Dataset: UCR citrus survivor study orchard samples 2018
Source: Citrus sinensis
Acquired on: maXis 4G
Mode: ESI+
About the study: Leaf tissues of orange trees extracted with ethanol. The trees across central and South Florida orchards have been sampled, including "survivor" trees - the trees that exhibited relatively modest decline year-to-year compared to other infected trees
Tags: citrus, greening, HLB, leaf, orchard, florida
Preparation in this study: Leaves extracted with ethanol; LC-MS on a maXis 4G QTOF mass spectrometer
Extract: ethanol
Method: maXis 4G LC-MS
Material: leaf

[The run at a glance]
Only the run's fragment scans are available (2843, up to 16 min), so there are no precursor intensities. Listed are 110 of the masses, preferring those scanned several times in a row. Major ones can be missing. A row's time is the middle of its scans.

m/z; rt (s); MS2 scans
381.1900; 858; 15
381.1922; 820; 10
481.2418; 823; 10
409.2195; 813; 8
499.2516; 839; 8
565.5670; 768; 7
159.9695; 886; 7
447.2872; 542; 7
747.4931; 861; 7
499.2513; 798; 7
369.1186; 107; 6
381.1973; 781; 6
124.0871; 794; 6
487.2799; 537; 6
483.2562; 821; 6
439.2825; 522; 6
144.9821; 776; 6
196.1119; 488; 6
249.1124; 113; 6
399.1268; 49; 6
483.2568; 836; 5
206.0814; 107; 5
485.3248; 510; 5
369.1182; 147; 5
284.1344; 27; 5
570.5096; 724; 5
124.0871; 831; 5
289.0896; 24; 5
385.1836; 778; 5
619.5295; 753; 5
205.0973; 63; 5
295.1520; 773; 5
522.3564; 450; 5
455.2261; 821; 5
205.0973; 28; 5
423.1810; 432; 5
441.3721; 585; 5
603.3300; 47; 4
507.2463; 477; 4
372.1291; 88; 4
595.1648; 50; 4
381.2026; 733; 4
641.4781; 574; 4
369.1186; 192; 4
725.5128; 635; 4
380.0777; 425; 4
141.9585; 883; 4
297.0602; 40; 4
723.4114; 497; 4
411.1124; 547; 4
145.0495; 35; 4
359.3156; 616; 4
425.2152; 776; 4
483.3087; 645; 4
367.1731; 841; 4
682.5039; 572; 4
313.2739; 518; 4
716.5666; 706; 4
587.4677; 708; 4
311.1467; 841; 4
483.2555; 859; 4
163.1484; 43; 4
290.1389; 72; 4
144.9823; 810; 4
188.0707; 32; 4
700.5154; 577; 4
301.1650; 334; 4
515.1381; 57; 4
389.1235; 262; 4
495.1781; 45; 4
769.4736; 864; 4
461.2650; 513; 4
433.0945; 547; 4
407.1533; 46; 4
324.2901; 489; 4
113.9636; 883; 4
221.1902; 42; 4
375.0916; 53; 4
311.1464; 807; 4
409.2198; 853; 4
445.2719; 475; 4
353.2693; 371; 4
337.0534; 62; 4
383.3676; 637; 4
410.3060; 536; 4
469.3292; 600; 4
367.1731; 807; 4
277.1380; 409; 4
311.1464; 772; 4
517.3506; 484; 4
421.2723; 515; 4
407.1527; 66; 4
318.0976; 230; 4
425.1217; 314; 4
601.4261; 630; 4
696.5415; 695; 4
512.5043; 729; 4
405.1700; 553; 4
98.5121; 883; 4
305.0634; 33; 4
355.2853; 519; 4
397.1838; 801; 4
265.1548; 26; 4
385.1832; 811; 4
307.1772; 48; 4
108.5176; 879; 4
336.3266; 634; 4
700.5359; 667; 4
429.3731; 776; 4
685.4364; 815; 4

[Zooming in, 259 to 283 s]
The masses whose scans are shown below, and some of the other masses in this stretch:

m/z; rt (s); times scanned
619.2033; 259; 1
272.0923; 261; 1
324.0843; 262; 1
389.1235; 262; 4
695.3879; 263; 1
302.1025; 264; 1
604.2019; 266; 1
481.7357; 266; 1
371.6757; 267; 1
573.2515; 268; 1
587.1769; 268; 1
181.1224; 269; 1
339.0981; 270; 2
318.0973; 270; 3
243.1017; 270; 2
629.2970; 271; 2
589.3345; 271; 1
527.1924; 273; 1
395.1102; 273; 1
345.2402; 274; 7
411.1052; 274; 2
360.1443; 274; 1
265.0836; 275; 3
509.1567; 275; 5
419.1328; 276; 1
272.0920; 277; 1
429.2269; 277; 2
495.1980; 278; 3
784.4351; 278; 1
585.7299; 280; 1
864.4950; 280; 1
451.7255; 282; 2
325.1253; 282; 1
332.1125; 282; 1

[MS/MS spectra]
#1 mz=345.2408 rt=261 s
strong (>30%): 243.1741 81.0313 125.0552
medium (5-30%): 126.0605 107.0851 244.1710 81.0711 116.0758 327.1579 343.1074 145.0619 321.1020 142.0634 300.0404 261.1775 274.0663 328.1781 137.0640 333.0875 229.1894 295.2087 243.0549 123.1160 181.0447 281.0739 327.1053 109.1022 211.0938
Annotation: Ion formula probably C20H34NaO3+. Much of the strong signal is not assigned to this ion.

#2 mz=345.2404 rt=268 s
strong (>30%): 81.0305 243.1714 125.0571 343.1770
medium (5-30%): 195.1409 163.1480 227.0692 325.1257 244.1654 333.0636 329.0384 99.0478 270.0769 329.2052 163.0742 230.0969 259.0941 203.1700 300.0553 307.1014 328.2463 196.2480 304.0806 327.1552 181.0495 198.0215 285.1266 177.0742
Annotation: Ion formula probably C20H34NaO3+. Much of the strong signal is not assigned to this ion.

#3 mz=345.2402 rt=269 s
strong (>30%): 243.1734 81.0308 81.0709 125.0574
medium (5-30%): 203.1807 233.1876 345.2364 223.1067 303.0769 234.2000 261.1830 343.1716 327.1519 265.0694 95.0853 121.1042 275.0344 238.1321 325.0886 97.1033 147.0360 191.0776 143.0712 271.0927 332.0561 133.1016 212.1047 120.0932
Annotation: Ion formula probably C20H34NaO3+.

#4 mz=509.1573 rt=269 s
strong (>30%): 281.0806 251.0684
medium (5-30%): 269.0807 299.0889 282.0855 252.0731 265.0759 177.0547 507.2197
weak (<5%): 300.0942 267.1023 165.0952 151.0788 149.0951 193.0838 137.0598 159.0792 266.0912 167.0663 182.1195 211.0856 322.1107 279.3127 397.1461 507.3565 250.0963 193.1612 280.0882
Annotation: Ion formula probably C29H26NaO7+. Another ion of the same compound would help confirm this.
Peaks:
299.0889 C15H16NaO5+
281.0806 C17H13O4+
269.0807 C16H13O4+
267.1023 C17H15O3+
251.0684 C14H12NaO3+
177.0547 C10H9O3+

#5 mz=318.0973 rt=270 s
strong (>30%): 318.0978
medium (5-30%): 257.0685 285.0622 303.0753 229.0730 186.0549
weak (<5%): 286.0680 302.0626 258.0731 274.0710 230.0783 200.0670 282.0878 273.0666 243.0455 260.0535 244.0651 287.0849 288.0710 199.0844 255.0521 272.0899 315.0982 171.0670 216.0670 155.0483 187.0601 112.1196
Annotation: Ion C16H16NO6+, likely [M+H]+ of C16H15NO6; structure open.
Peaks:
318.0978 precursor
285.0622 C15H11NO5+•
274.0710 C14H12NO5+
257.0685 C14H11NO4+•
229.0730 C13H11NO3+•
186.0549 C11H8NO2+

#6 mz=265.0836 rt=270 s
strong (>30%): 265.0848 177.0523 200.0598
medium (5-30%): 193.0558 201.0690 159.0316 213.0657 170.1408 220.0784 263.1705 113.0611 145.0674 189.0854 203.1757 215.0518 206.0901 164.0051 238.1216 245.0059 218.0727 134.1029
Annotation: The ion is C15H14NaO3+. Another ion of the same compound would help confirm this.

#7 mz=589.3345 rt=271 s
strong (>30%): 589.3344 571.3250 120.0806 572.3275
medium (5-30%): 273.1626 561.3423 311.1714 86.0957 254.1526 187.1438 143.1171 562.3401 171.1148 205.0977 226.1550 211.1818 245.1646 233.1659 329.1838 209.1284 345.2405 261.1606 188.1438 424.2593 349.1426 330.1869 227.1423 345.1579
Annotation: Ion C29H45N6O7+, likely [M+H]+ of C29H44N6O7; structure open. Likely class: Carboxylic acids and derivatives.
Peaks:
589.3344 precursor
571.3250 C29H43N6O6+
561.3423 C28H45N6O6+
424.2593 C25H34N3O3+
345.2405 C18H29N6O+
311.1714 C14H23N4O4+
273.1626 C21H21+
261.1606 C15H21N2O2+
254.1526 C15H18N4+•
245.1646 C15H21N2O+
233.1659 C14H21N2O+
227.1423 C16H19O+
226.1550 C11H20N3O2+
209.1284 C11H17N2O2+
205.0977 C11H13N2O2+
188.1438 C13H18N+
187.1438 C9H19N2O2+
143.1171 C7H15N2O+
120.0806 C8H10N+
86.0957 C5H12N+

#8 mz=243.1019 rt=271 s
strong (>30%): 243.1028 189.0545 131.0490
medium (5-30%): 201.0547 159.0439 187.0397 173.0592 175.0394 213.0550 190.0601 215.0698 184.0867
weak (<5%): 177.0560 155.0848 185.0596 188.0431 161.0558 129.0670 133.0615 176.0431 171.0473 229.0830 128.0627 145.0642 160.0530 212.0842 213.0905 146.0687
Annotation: The ion is C15H15O3+. Likely class: Coumarins and derivatives.
Peaks:
243.1028 precursor
215.0698 C13H11O3+
213.0550 C13H9O3+
201.0547 C12H9O3+
189.0545 C11H9O3+
187.0397 C11H7O3+
185.0596 C12H9O2+
175.0394 C10H7O3+
173.0592 C11H9O2+
159.0439 C10H7O2+
155.0848 C12H11+
131.0490 C9H7O+

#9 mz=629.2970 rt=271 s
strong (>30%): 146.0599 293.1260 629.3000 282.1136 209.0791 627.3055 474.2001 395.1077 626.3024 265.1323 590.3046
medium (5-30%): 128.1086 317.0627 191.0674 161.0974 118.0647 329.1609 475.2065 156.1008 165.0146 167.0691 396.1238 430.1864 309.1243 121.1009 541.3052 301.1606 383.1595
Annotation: Ion formula probably C35H41N4O7+.
Peaks:
629.3000 precursor
541.3052 C34H41N2O4+
474.2001 C27H28N3O5+
430.1864 C23H28NO7+
396.1238 C25H18NO4+
383.1595 C21H23N2O5+
317.0627 C14H11N3O6+•
309.1243 C18H17N2O3+
293.1260 C15H19NO5+•
282.1136 C17H16NO3+
265.1323 C17H17N2O+
209.0791 C9H11N3O3+•
167.0691 C7H9N3O2+•
165.0146 C3H5N2O6+
146.0599 C9H8NO+
121.1009 C9H13+
118.0647 C8H8N+

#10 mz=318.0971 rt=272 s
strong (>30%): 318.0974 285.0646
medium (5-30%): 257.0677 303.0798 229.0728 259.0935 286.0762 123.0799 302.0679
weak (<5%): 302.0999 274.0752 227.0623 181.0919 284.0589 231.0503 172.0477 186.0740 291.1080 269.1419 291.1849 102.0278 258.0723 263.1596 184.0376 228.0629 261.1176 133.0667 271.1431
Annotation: Ion C16H16NO6+, likely [M+H]+ of C16H15NO6; structure open.
Peaks:
318.0974 precursor
285.0646 C15H11NO5+•
257.0677 C14H11NO4+•
229.0728 C13H11NO3+•
123.0799 C8H11O+
Candidates for C16H15NO6 [M+H]+, with the chance of each:
COc1ccc2c(=O)c3c(O)cc(OC)c(O)c3n(C)c2c1O 0.07
1,5,6-trihydroxy-2,3-dimethoxy-10-methylacridin-9-one, COc1cc2c(c(O)c1OC)c(=O)c1ccc(O)c(O)c1n2C 0.04
1,3,6-trihydroxy-2,5-dimethoxy-10-methylacridin-9-one, COc1c(O)cc2c(c1O)c(=O)c1ccc(O)c(OC)c1n2C 0.03
none of these 0.86

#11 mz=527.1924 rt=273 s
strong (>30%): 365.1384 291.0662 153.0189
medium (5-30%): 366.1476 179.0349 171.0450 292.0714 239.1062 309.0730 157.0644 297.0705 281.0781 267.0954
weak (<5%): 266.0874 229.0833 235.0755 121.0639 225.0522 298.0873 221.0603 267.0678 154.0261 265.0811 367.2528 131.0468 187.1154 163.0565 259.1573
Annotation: Ion C28H31O10+, likely [M+H]+ of C28H30O10; structure open.
Peaks:
366.1476 C22H22O5+•
365.1384 C22H21O5+
291.0662 C18H11O4+
239.1062 C16H15O2+
179.0349 C9H7O4+
171.0450 C11H7O2+
157.0644 C11H9O+
153.0189 C7H5O4+

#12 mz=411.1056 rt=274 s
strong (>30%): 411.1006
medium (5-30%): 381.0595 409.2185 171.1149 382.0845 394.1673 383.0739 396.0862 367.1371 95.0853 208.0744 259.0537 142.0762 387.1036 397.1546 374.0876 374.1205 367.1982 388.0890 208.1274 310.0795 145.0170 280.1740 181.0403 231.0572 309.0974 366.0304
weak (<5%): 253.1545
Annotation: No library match. Formula: undetermined. Neutral losses: C2H4 to 383.0739. Small ions: 95.0853 C7H11+.

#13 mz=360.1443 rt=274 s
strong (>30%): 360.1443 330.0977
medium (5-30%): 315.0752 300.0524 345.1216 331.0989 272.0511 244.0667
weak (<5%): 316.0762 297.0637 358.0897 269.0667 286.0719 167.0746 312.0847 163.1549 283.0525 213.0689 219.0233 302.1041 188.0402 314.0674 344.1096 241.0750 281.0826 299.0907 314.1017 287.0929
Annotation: Ion C19H22NO6+, likely [M+H]+ of C19H21NO6; structure open. A better scan would help confirm this.
Peaks:
360.1443 precursor
345.1216 C18H19NO6+•
330.0977 C17H16NO6+
286.0719 C15H12NO5+
213.0689 C17H9+

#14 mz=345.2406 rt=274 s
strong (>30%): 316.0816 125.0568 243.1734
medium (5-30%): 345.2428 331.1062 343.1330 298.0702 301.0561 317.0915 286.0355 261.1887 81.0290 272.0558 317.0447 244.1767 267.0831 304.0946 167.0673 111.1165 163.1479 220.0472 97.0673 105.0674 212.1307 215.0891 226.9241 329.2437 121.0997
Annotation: Ion formula probably C20H34NaO3+. Much of the strong signal is not assigned to this ion.

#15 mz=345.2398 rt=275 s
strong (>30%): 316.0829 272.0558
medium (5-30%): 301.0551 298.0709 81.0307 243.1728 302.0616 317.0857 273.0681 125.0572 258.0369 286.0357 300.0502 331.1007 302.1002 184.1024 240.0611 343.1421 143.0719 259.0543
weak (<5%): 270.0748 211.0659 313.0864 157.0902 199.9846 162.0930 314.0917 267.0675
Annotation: Ion formula probably C20H34NaO3+. A better scan would help confirm this. Much of the strong signal is not assigned to this ion.

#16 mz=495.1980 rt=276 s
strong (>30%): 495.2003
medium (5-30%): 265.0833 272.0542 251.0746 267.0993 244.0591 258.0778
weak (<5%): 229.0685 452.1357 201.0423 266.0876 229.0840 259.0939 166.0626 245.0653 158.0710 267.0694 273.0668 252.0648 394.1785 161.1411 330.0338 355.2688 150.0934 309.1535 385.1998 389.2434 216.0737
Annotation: Ion formula probably C26H32NaO8+. A better scan would help confirm this.
Peaks:
495.2003 precursor
394.1785 C24H26O5+•
309.1535 C13H25O8+
267.0993 C15H16NaO3+
265.0833 C15H14NaO3+
259.0939 C13H16NaO4+
251.0746 C7H16NaO8+
229.0840 C12H14NaO3+
229.0685 C8H14NaO6+
166.0626 C9H10O3+•
158.0710 C9H11NaO+•

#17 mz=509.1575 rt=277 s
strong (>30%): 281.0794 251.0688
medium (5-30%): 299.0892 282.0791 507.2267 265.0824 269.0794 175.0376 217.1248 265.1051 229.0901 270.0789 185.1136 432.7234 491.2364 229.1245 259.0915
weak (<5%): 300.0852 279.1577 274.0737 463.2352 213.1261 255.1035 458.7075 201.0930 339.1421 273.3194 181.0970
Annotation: Ion C29H26NaO7+, likely [M+Na]+ of C29H26O7; structure open. A better scan would help confirm this.
Peaks:
299.0892 C15H16NaO5+
281.0794 C15H14NaO4+
269.0794 C14H14NaO4+
265.0824 C15H14NaO3+
251.0688 C14H12NaO3+

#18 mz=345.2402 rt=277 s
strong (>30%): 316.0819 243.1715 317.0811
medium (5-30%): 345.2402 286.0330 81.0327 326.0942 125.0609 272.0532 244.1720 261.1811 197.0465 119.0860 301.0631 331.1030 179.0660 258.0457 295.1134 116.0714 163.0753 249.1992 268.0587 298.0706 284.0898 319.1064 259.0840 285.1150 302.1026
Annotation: Ion formula probably C20H34NaO3+. A better scan would help confirm this. Much of the strong signal is not assigned to this ion.

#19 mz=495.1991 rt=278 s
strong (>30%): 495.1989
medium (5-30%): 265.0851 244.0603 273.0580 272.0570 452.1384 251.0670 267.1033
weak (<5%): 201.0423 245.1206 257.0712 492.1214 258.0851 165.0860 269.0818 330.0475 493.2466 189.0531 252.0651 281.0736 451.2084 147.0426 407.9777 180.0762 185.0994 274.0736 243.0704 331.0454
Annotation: Ion formula probably C26H32NaO8+. A better scan would help confirm this.

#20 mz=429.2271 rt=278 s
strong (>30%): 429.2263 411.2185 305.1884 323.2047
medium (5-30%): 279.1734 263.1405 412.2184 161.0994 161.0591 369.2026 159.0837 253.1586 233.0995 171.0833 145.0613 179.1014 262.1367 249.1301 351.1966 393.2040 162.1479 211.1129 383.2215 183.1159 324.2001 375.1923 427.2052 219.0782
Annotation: The ion is C25H33O6+.

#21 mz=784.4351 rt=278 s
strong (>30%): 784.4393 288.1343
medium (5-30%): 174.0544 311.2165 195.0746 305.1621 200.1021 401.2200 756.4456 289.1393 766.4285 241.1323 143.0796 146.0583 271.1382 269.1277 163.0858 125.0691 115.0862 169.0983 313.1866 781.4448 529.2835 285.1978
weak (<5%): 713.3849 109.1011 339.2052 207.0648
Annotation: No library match. Formula: undetermined. Small ions: 115.0862 C5H11N2O+, 109.1011 C8H13+.

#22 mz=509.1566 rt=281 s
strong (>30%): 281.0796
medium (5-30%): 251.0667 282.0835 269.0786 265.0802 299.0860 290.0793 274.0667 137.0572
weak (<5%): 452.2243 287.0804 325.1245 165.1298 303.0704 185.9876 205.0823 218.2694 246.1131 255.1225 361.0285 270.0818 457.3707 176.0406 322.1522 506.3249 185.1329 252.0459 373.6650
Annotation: Ion C29H26NaO7+, likely [M+Na]+ of C29H26O7; structure open. A better scan would help confirm this.
Peaks:
269.0786 C14H14NaO4+
251.0667 C14H12NaO3+
137.0572 C6H10NaO2+

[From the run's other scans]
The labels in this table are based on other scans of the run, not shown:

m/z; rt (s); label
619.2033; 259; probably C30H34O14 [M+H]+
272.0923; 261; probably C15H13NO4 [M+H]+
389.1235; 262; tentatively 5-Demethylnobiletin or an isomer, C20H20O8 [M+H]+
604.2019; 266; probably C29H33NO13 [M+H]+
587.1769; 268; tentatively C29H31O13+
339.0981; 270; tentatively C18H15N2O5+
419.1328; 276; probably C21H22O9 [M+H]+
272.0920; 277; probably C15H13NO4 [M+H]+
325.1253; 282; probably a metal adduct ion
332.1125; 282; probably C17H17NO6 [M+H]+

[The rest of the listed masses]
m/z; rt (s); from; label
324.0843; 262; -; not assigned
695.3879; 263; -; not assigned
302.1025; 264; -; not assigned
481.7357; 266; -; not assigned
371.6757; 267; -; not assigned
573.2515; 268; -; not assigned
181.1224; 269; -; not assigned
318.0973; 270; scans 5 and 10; probably C16H15NO6 [M+H]+
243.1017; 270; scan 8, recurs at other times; C15H15O3+ (perhaps background, or a peak's tail)
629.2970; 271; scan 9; tentatively C35H41N4O7+
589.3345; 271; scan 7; probably C29H44N6O7 [M+H]+
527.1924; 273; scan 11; probably C28H30O10 [M+H]+
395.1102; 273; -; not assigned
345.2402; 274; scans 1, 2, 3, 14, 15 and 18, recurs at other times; tentatively C20H34NaO3+ (the spectrum may be mixed) (perhaps background, or a peak's tail)
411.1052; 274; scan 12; not assigned
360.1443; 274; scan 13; probably C19H21NO6 [M+H]+
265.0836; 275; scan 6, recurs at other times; probably C15H14NaO3+ (perhaps background, or a peak's tail)
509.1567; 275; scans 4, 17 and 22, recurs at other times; probably C29H26O7 [M+Na]+ (perhaps background, or a peak's tail)
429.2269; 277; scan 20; probably C25H33O6+
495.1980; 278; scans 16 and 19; tentatively C26H32NaO8+
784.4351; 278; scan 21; not assigned
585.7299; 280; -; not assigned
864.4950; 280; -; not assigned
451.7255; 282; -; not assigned